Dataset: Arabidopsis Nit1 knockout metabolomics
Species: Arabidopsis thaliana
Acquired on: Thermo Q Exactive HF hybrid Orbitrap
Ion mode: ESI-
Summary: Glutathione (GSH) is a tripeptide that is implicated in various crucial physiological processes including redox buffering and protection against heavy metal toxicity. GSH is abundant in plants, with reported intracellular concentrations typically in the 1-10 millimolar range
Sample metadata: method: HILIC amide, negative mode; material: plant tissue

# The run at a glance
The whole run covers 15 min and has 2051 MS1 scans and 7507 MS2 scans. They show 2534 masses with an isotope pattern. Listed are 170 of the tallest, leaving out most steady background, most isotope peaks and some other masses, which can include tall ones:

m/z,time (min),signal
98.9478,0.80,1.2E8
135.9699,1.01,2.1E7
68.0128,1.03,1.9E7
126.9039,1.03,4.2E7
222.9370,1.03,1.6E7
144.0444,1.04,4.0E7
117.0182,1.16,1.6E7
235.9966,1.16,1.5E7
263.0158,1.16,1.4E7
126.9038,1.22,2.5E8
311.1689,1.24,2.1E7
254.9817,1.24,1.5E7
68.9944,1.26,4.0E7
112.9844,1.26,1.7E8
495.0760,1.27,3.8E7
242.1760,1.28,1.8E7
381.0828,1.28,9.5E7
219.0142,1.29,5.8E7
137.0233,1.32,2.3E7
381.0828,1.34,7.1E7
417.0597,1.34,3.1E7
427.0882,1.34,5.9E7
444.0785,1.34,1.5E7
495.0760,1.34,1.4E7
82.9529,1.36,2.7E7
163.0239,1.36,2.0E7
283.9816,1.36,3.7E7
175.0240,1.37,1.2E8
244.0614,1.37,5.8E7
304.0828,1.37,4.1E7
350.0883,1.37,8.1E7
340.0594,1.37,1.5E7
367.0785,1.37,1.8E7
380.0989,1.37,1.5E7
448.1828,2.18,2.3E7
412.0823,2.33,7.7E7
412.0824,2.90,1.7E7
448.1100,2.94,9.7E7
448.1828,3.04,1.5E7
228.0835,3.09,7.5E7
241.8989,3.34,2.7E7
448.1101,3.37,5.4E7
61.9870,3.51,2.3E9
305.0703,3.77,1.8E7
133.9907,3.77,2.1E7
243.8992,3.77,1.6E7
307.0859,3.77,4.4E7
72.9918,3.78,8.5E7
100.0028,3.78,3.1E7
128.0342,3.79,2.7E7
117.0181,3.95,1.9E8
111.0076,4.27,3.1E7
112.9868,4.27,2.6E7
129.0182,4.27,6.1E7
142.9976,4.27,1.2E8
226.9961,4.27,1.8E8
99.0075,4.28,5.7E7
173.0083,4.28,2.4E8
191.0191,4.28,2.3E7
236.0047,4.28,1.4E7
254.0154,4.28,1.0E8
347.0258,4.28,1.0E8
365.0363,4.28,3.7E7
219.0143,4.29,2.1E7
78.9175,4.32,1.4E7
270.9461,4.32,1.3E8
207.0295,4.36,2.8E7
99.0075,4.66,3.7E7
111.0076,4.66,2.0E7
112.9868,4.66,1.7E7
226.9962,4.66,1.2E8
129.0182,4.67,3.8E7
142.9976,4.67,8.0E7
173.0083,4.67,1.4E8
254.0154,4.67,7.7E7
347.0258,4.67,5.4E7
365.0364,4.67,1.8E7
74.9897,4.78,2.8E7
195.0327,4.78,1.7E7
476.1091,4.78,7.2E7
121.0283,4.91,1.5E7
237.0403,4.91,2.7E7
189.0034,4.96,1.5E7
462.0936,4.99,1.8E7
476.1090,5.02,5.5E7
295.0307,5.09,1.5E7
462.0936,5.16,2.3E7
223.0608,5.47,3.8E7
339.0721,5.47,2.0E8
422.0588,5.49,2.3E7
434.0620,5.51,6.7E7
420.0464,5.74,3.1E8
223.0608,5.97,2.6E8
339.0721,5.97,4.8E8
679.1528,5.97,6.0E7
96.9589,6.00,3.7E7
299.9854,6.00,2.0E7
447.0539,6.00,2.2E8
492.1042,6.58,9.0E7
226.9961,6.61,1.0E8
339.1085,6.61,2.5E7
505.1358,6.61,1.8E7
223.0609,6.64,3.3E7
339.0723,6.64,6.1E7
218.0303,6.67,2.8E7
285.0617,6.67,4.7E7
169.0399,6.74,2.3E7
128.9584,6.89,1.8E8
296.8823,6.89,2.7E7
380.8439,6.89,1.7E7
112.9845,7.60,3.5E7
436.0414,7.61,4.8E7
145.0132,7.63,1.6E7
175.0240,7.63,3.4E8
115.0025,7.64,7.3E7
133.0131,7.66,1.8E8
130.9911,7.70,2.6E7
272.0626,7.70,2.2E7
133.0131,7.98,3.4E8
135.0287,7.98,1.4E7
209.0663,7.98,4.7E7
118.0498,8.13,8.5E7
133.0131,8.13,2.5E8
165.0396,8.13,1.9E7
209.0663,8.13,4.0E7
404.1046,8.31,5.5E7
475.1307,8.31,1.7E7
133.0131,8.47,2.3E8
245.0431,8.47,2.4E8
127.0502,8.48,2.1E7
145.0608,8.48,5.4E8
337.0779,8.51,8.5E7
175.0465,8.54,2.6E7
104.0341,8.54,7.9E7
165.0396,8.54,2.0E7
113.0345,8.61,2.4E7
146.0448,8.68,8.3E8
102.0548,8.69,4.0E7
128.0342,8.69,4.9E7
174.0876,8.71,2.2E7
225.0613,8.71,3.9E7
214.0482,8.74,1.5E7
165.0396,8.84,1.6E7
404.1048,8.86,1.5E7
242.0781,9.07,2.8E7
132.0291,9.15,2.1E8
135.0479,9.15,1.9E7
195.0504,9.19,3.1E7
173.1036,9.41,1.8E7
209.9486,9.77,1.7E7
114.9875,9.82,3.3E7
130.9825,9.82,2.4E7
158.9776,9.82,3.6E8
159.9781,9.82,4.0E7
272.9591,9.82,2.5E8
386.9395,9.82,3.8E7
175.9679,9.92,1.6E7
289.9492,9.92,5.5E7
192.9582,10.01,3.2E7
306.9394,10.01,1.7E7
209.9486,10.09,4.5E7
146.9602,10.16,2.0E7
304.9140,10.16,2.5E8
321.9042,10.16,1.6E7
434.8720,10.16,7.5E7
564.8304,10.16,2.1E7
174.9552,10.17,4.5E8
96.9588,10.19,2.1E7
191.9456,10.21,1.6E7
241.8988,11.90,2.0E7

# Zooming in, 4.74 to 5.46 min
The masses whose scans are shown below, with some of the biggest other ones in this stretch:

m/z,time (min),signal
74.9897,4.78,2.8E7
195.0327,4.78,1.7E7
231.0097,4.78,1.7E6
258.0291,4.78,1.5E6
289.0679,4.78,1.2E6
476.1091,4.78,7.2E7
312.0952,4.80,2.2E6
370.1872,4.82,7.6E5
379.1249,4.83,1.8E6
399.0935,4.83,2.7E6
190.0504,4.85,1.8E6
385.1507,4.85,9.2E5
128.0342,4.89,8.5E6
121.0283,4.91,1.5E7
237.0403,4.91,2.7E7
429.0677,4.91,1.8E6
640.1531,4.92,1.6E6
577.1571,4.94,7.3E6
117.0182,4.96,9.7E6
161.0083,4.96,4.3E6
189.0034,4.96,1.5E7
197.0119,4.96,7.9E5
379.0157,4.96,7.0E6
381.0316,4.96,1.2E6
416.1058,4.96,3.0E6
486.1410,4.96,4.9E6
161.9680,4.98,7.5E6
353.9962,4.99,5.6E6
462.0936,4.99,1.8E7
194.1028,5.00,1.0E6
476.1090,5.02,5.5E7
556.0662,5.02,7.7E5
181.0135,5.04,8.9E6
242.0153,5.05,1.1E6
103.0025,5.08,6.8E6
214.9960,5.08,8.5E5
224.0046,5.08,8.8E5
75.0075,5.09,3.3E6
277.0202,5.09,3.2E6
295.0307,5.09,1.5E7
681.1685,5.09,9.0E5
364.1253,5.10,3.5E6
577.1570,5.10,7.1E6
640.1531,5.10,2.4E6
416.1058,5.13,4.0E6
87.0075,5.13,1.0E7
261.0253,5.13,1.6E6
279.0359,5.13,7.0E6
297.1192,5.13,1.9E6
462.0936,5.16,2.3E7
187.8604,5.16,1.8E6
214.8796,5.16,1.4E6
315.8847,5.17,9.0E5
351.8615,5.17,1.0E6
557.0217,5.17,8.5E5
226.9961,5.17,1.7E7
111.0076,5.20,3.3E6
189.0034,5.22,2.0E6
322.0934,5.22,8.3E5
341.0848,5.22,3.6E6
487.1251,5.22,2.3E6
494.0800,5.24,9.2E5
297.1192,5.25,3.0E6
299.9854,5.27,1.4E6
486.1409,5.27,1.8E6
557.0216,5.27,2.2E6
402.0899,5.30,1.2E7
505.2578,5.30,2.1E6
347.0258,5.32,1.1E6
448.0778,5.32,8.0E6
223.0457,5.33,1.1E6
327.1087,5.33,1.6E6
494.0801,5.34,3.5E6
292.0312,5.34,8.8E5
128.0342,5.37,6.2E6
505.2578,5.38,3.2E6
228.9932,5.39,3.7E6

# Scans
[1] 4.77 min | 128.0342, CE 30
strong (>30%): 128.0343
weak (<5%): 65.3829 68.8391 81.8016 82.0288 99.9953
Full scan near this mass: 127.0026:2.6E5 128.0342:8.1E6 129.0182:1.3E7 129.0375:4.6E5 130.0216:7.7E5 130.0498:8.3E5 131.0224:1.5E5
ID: Best ion formula, uncertain: C5H6NO3-. A better scan would help confirm this.

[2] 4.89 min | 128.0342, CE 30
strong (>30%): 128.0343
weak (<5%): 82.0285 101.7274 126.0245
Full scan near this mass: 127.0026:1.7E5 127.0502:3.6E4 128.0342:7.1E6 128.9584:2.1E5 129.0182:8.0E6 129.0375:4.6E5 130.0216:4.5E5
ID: Composition C5H6NO3-; not identified further. A better scan would help confirm this.

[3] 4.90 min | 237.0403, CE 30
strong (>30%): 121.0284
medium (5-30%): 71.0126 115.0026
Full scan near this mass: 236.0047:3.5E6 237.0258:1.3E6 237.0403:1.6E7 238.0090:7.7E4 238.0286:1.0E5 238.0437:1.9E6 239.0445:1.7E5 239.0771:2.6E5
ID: [M-H]- of C11H10O6; best candidate, uncertain: 2-(benzoyloxy)butanedioic acid, O=C(O)CC(OC(=O)c1ccccc1)C(=O)O. Estimated probability 0.70. Class: Benzene and substituted derivatives.
Structure candidates for C11H10O6 [M-H]-, most likely first:
2-(benzoyloxy)butanedioic acid, O=C(O)CC(OC(=O)c1ccccc1)C(=O)O: 70%
not listed: 30%
Peak assignments:
121.0284: C7H5O2-
115.0026: C4H3O4-
71.0126: C3H3O2-

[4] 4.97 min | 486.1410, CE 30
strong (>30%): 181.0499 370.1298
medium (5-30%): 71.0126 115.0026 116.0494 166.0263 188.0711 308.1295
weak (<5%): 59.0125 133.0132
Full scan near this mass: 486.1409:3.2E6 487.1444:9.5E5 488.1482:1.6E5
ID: By mass alone: 116.0494 C8H6N-, 115.0026 C4H3O4-, 71.0126 C3H3O2-.

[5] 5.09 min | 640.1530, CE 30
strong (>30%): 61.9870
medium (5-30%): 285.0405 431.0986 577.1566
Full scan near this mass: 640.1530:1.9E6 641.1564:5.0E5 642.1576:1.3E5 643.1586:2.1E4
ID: Candidate ion formulas, none certain: C24H34NO17S-, score 0.48; C38H27NO7P-, score 0.29; C28H34NO12S2-, score 0.13.

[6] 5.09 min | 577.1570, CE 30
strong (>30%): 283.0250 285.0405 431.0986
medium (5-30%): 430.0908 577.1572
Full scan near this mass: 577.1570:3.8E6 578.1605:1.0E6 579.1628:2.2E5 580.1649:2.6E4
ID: Likely Kaempferitrin, CC1OC(Oc2cc(O)c3c(=O)c(OC4OC(C)C(O)C(O)C4O)c(-c4ccc(O)cc4)oc3c2)C(O)C(O)C1O or a close isomer (C27H30O14, [M-H]-).

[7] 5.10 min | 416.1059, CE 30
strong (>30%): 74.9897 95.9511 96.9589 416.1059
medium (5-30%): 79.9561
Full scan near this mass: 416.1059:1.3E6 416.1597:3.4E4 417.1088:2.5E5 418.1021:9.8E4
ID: No confident match or formula.

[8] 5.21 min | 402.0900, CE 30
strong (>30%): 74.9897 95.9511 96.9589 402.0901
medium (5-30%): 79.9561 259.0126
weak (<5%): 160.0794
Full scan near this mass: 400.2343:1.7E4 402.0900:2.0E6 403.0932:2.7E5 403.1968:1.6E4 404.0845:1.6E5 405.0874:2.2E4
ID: Not annotated.

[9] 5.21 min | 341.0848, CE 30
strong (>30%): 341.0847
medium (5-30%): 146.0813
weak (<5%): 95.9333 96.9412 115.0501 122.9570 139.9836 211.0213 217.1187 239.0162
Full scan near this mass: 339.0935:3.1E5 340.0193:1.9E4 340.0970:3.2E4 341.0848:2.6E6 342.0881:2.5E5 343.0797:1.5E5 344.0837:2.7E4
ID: By mass alone: 146.0813 C6H12NO3-. Candidate ion formulas, none certain: C11H21N2O6S2-, score 0.11.

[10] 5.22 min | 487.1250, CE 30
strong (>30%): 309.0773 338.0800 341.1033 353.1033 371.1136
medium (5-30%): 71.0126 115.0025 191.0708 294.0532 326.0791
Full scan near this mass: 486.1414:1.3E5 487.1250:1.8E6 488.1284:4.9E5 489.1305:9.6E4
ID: Composition C24H23O11-; not identified further.

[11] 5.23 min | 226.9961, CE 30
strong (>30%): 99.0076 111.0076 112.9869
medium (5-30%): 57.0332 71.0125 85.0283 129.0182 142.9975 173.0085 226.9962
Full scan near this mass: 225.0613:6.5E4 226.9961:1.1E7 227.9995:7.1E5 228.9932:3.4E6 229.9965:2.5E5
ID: C6H8ClO7-; most likely C6H9ClO7 as [M-H]-. No structure assigned. Estimated probability 0.81.
Structure candidates, most likely first:
O=C1OC(C(O)CO)C2(O)OC12O as [M+Cl]-: 8%
5-[(1S)-1,2-dihydroxyethyl]-4-hydroperoxyoxolane-2,3-dione, O=C1OC(C(O)CO)C(OO)C1=O as [M+Cl]-: 7%
5-[(1S)-1,2-dihydroxyethyl]-3,3-dihydroxyoxolane-2,4-dione, O=C1OC(C(O)CO)C(=O)C1(O)O as [M+Cl]-: 6%
O=C(O)C(O)C(O)C(Cl)C(O)C(=O)O as [M-H]- (in silico): 4%
not listed: 75%
Peak assignments:
226.9962: precursor
173.0085: C6H5O6-
142.9975: C5H3O5-
129.0182: C5H5O4- loss of CH3ClO3
112.9869: C4HO4-
111.0076: C5H3O3-
99.0076: C4H3O3-
85.0283: C4H5O2-
71.0125: C3H3O2-
57.0332: C3H5O-

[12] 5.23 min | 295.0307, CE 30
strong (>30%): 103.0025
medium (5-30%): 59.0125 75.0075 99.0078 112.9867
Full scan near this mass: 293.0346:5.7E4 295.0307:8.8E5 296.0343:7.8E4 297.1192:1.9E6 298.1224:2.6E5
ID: C9H11O11-; most likely C9H12O11 as [M-H]-. No structure assigned. Estimated probability 0.79.
Peak assignments:
112.9867: C4HO4-
103.0025: C3H3O4-
99.0078: C4H3O3-
75.0075: C2H3O3-
59.0125: C2H3O2-

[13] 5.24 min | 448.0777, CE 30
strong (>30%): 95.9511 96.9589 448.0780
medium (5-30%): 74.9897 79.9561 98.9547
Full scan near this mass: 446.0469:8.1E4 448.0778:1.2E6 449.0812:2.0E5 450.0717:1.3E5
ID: [M-H]- of C14H27NO9S3; best candidate, uncertain: Glucolesquerellin, CSCCCCCCC(=NOS(=O)(=O)O)SC1OC(CO)C(O)C(O)C1O. Estimated probability 0.54. Class: Organooxygen compounds.
Structure candidates for C14H27NO9S3 [M-H]-, most likely first:
Glucolesquerellin, CSCCCCCCC(=NOS(=O)(=O)O)SC1OC(CO)C(O)C(O)C1O: 54%
not listed: 46%
Peak assignments:
448.0780: precursor
96.9589: HO4S-
74.9897: C2H3OS-

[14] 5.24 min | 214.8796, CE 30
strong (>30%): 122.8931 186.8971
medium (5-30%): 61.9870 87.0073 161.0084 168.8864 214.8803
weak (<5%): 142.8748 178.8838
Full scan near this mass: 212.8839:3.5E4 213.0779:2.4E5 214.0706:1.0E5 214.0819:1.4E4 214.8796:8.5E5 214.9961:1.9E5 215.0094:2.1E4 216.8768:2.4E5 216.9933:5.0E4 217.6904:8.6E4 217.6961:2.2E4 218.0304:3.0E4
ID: Reads as inorganic or metal-containing ion. Estimated probability 0.80.

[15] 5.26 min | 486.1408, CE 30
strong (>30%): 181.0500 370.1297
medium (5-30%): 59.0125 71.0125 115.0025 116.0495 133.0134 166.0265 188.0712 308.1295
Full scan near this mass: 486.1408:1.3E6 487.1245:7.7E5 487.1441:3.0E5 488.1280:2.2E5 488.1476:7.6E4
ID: By mass alone: 116.0495 C8H6N-, 115.0025 C4H3O4-, 71.0125 C3H3O2-, 59.0125 C2H3O2-.

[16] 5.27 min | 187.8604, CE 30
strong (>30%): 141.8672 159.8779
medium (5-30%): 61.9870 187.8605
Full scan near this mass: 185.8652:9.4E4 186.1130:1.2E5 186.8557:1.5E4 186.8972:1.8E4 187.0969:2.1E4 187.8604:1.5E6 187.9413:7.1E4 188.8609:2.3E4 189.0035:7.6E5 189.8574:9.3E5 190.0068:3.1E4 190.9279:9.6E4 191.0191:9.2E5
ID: Reads as inorganic or metal-containing ion. Estimated probability 0.80.

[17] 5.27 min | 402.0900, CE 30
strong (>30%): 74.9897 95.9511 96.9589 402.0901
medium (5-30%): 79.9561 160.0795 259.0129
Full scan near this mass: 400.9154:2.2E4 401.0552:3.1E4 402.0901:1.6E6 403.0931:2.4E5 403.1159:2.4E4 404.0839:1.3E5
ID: Unknown.

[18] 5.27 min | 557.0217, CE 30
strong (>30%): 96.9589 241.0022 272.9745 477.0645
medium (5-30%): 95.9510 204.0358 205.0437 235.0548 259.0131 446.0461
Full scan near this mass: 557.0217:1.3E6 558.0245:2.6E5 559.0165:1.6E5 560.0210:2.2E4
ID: Best ion formula, uncertain: C17H21N2O13S3-. Estimated probability 0.62.
Structure candidates for C17H22N2O13S3 [M-H]-, most likely first:
COn1cc(CC(=NOS(=O)(=O)O)SC2OC(CO)C(O)C(OS(=O)(=O)O)C2O)c2ccccc21 (in silico): 15%
not listed: 85%
Peak assignments:
446.0461: C17H18O12S-•
204.0358: C3H10NO9-
96.9589: HO4S-

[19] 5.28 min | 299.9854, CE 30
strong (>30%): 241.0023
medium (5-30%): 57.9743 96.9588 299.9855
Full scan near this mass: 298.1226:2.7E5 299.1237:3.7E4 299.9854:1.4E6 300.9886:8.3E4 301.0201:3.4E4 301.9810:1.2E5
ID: Best ion formula, uncertain: C7H10NO8S2-.

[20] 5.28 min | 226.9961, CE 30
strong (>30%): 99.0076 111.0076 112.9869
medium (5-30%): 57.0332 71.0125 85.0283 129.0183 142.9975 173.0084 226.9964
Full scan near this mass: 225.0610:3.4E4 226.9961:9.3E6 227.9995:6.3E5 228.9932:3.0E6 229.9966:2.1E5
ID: C6H8ClO7-; most likely C6H9ClO7 as [M-H]-. No structure assigned. Estimated probability 0.81.
Structure candidates, most likely first:
O=C1OC(C(O)CO)C2(O)OC12O as [M+Cl]-: 8%
5-[(1S)-1,2-dihydroxyethyl]-4-hydroperoxyoxolane-2,3-dione, O=C1OC(C(O)CO)C(OO)C1=O as [M+Cl]-: 7%
5-[(1S)-1,2-dihydroxyethyl]-3,3-dihydroxyoxolane-2,4-dione, O=C1OC(C(O)CO)C(=O)C1(O)O as [M+Cl]-: 6%
O=C(O)C(O)C(O)C(Cl)C(O)C(=O)O as [M-H]- (in silico): 4%
not listed: 75%
Peak assignments:
226.9964: precursor
173.0084: C6H5O6-
142.9975: C5H3O5-
129.0183: C5H5O4- loss of CH3ClO3
112.9869: C4HO4-
111.0076: C5H3O3-
99.0076: C4H3O3-
85.0283: C4H5O2-
71.0125: C3H3O2-
57.0332: C3H5O-

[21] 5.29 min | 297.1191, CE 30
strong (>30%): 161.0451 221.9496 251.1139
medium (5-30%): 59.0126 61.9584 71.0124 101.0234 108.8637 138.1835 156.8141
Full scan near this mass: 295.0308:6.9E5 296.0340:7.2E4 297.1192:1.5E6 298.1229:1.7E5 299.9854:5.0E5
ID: Composition C11H21O9-; not identified further. A better scan would help confirm this.

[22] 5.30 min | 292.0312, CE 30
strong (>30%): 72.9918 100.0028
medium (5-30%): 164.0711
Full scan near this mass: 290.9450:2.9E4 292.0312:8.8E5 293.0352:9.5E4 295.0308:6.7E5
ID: Candidate ion formulas, none certain: C9H10NO10-, score 0.86. If right, neutral C9H11NO10, [M-H]-. If C9H10NO10-: fragments: 100.0028 C3H2NO3-, 72.9918 C2HO3-.

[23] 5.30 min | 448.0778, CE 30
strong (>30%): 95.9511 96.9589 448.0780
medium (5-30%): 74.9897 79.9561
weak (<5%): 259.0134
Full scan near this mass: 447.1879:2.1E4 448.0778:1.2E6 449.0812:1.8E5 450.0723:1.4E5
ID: [M-H]- of C14H27NO9S3; best candidate, uncertain: Glucolesquerellin, CSCCCCCCC(=NOS(=O)(=O)O)SC1OC(CO)C(O)C(O)C1O. Estimated probability 0.54. Class: Organooxygen compounds.
Structure candidates for C14H27NO9S3 [M-H]-, most likely first:
Glucolesquerellin, CSCCCCCCC(=NOS(=O)(=O)O)SC1OC(CO)C(O)C(O)C1O: 54%
not listed: 46%
Peak assignments:
448.0780: precursor
259.0134: C7H15O4S3-
96.9589: HO4S-
74.9897: C2H3OS-

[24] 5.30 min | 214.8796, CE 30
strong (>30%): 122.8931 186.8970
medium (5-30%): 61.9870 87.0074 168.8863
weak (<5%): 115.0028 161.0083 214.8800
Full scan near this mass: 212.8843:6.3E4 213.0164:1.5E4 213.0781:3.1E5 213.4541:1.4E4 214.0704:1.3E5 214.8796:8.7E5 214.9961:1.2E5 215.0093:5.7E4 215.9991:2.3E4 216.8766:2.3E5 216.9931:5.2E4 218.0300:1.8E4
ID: Reads as inorganic or metal-containing ion. Estimated probability 0.80.

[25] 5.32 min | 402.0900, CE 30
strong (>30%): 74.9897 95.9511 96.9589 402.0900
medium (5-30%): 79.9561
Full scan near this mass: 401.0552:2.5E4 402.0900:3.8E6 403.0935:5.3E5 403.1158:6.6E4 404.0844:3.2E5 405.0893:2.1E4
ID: Candidate ion formulas, none certain: C13H24NO9S2-, score 0.23.

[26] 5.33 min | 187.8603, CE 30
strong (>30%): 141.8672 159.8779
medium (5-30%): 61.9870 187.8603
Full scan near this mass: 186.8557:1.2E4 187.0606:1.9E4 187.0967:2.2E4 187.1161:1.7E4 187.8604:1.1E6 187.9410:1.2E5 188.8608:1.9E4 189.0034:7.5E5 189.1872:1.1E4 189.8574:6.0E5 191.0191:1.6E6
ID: Reads as inorganic or metal-containing ion. Estimated probability 0.80.

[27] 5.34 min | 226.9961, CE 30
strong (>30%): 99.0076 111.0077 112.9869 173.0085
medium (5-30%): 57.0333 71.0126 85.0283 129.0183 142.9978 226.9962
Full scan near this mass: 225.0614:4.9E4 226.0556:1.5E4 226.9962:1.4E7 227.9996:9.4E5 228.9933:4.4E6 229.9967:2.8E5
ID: C6H8ClO7-; most likely C6H9ClO7 as [M-H]-. No structure assigned. Estimated probability 0.81.
Structure candidates, most likely first:
O=C1OC(C(O)CO)C2(O)OC12O as [M+Cl]-: 8%
5-[(1S)-1,2-dihydroxyethyl]-4-hydroperoxyoxolane-2,3-dione, O=C1OC(C(O)CO)C(OO)C1=O as [M+Cl]-: 7%
5-[(1S)-1,2-dihydroxyethyl]-3,3-dihydroxyoxolane-2,4-dione, O=C1OC(C(O)CO)C(=O)C1(O)O as [M+Cl]-: 6%
O=C(O)C(O)C(O)C(Cl)C(O)C(=O)O as [M-H]- (in silico): 4%
not listed: 75%
Peak assignments:
226.9962: precursor
173.0085: C6H5O6-
142.9978: C5H3O5-
129.0183: C5H5O4- loss of CH3ClO3
112.9869: C4HO4-
111.0077: C5H3O3-
99.0076: C4H3O3-
85.0283: C4H5O2-
71.0126: C3H3O2-
57.0333: C3H5O-

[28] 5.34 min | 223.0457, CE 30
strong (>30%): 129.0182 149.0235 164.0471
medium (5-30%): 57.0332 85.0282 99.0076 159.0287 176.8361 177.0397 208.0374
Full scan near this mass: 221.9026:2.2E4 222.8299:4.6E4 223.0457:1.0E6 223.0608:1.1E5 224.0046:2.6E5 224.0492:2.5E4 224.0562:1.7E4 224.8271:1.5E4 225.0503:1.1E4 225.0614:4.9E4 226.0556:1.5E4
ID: Composition C7H11O8-; not identified further. Much of the strong signal is not assigned to this ion.

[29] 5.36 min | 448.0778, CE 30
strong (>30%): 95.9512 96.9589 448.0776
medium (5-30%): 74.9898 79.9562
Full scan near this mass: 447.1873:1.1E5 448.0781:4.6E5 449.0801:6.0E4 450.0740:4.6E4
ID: [M-H]- of C14H27NO9S3; best candidate, uncertain: Glucolesquerellin, CSCCCCCCC(=NOS(=O)(=O)O)SC1OC(CO)C(O)C(O)C1O. Estimated probability 0.54. Class: Organooxygen compounds.
Structure candidates for C14H27NO9S3 [M-H]-, most likely first:
Glucolesquerellin, CSCCCCCCC(=NOS(=O)(=O)O)SC1OC(CO)C(O)C(O)C1O: 54%
not listed: 46%
Peak assignments:
448.0776: precursor
96.9589: HO4S-
74.9898: C2H3OS-

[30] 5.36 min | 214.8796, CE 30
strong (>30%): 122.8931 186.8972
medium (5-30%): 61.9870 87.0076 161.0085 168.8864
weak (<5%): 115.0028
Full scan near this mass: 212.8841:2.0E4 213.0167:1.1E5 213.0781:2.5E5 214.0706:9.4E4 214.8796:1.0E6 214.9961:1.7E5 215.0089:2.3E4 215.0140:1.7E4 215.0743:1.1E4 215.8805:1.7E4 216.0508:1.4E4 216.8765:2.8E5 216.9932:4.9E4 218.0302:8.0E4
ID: Reads as inorganic or metal-containing ion. Estimated probability 0.80.

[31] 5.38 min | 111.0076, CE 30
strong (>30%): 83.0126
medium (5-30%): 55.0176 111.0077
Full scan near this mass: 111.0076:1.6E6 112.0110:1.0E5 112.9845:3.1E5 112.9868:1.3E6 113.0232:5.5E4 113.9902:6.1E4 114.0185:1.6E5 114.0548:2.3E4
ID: C5H3O3-; most likely C5H4O3 as [M-H]-. No structure assigned. Estimated probability 0.89.
Structure candidates for C5H4O3 [M-H]-, most likely first:
3-hydroxy-2H-pyran-2-one, O=c1occcc1O: 7%
3-Hydroxy-4H-pyran-4-one, O=c1ccocc1O: 4%
not listed: 89%
Peak assignments:
111.0077: precursor
83.0126: C4H3O2- loss of CO
55.0176: C3H3O- loss of C2O2

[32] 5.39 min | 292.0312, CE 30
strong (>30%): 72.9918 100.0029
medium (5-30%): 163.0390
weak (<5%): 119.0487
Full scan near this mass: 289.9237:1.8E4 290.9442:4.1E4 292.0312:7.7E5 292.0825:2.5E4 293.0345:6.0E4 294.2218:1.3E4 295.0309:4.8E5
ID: By mass alone: 100.0029 C3H2NO3-, 72.9918 C2HO3-. Candidate ion formulas, none certain: C10H14NO5S2-, score 0.50.

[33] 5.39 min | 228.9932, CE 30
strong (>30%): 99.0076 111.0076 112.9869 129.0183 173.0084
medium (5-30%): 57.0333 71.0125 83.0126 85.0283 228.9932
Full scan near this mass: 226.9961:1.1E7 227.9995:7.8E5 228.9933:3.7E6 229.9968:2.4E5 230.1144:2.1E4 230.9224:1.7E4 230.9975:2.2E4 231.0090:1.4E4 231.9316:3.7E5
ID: C6H8ClO7-; most likely C6H9ClO7 as [M-H]-. No structure assigned. The selected precursor is its M+2 isotope peak. Estimated probability 0.72.

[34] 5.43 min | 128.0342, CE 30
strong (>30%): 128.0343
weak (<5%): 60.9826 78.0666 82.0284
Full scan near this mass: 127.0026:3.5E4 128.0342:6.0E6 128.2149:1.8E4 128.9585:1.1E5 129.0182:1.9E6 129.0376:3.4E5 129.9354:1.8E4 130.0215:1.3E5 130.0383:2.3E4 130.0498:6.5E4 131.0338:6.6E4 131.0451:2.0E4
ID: Composition C5H6NO3-; not identified further. Estimated probability 0.97. Class: Carboxylic acids and derivatives. A better scan would help confirm this.
Peak assignments:
128.0343: precursor
82.0284: C4H4NO- loss of CH2O2

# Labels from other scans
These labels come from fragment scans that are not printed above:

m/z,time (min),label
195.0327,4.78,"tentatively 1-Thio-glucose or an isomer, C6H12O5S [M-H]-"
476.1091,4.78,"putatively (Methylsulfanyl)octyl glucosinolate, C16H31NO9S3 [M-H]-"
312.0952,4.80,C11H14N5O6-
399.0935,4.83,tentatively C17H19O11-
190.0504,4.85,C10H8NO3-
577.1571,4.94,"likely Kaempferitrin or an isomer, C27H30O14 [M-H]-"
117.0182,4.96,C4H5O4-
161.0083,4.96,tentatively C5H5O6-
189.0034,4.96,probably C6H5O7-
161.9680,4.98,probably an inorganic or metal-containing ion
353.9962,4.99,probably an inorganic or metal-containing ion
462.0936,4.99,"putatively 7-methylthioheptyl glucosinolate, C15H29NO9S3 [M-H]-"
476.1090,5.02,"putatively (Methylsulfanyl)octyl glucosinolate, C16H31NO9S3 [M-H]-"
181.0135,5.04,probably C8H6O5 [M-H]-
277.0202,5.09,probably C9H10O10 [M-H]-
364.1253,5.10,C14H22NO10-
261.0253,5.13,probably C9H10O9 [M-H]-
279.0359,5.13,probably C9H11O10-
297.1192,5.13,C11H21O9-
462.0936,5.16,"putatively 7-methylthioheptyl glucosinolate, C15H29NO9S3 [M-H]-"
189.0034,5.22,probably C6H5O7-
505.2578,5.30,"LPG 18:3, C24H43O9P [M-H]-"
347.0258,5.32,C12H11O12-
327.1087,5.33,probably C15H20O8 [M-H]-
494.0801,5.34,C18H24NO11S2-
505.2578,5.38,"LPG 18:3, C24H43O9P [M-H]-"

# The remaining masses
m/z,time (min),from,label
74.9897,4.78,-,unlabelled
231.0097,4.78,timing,probably [M+Cl]- of the molecule that gives 195.0327 (tentatively 1-Thio-glucose or an isomer)
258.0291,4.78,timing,probably [M+NO3]- of the molecule that gives 195.0327 (tentatively 1-Thio-glucose or an isomer)
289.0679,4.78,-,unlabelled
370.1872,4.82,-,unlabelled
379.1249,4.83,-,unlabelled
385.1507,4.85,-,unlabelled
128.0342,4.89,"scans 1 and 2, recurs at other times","tentatively C5H6NO3- (perhaps background, or a peak's tail)"
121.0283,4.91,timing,probably an in-source fragment of the molecule that gives 237.0403 (tentatively 2-(benzoyloxy)butanedioic acid)
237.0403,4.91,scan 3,"tentatively 2-(benzoyloxy)butanedioic acid, C11H10O6 [M-H]-"
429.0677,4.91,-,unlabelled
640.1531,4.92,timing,probably [M+NO3]- of the molecule that gives 577.1571 (likely Kaempferitrin or an isomer)
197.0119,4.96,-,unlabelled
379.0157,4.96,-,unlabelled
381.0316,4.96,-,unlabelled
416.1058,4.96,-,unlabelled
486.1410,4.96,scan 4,unlabelled
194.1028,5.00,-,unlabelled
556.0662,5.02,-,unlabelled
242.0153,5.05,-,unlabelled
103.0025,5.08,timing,probably an in-source fragment of the molecule that gives 295.0307 (C9H12O11)
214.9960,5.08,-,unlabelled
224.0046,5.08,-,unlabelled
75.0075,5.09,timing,probably an in-source fragment of the molecule that gives 295.0307 (C9H12O11)
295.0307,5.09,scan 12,probably C9H12O11 [M-H]-
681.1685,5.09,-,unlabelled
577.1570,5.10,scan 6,"likely Kaempferitrin or an isomer, C27H30O14 [M-H]-"
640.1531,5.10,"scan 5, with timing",probably [M+NO3]- of the molecule that gives 577.1570 (likely Kaempferitrin or an isomer)
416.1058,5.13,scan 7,unlabelled
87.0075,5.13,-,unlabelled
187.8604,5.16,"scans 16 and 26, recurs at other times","probably an inorganic or metal-containing ion (perhaps background, or a peak's tail)"
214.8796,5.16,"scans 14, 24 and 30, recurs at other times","probably an inorganic or metal-containing ion (perhaps background, or a peak's tail)"
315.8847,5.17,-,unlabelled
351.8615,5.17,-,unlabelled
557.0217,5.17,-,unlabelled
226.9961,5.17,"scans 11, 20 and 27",probably C6H9ClO7 [M-H]-
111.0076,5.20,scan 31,probably C5H4O3 [M-H]-
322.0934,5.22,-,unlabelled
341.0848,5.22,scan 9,unlabelled
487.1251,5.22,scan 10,probably C24H23O11-
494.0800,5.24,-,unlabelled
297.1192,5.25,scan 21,probably C11H21O9-
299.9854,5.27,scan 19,tentatively C7H10NO8S2-
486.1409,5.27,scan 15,unlabelled
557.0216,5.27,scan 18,tentatively C17H21N2O13S3-
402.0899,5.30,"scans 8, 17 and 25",unlabelled
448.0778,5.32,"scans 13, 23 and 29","tentatively Glucolesquerellin, C14H27NO9S3 [M-H]-"
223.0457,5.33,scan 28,probably C7H11O8- (the spectrum may be mixed)
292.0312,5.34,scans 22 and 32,unlabelled
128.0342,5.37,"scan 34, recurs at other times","probably C5H6NO3- (perhaps background, or a peak's tail)"
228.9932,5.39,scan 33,perhaps an isotope peak of C6H8ClO7-

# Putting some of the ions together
- At 4.78 min, 3 masses probably come from one molecule, tentatively 1-Thio-glucose or an isomer (C6H12O5S): 195.0327 [M-H]-, 231.0097 [M+Cl]- and 258.0291 [M+NO3]-.
- At 4.91 min, 2 masses probably come from one molecule, tentatively 2-(benzoyloxy)butanedioic acid (C11H10O6): 237.0403 [M-H]- and 121.0283 fragment.
- At 4.94 min, 2 masses probably come from one molecule, likely Kaempferitrin or an isomer (C27H30O14): 577.1571 [M-H]- and 640.1531 [M+NO3]-.
- At 5.09 min, 3 masses probably come from one molecule, C9H12O11: 295.0307 [M-H]-, 75.0075 fragment and 103.0025 fragment.
- At 5.10 min, 2 masses probably come from one molecule, likely Kaempferitrin or an isomer (C27H30O14): 577.1570 [M-H]- and 640.1531 [M+NO3]-.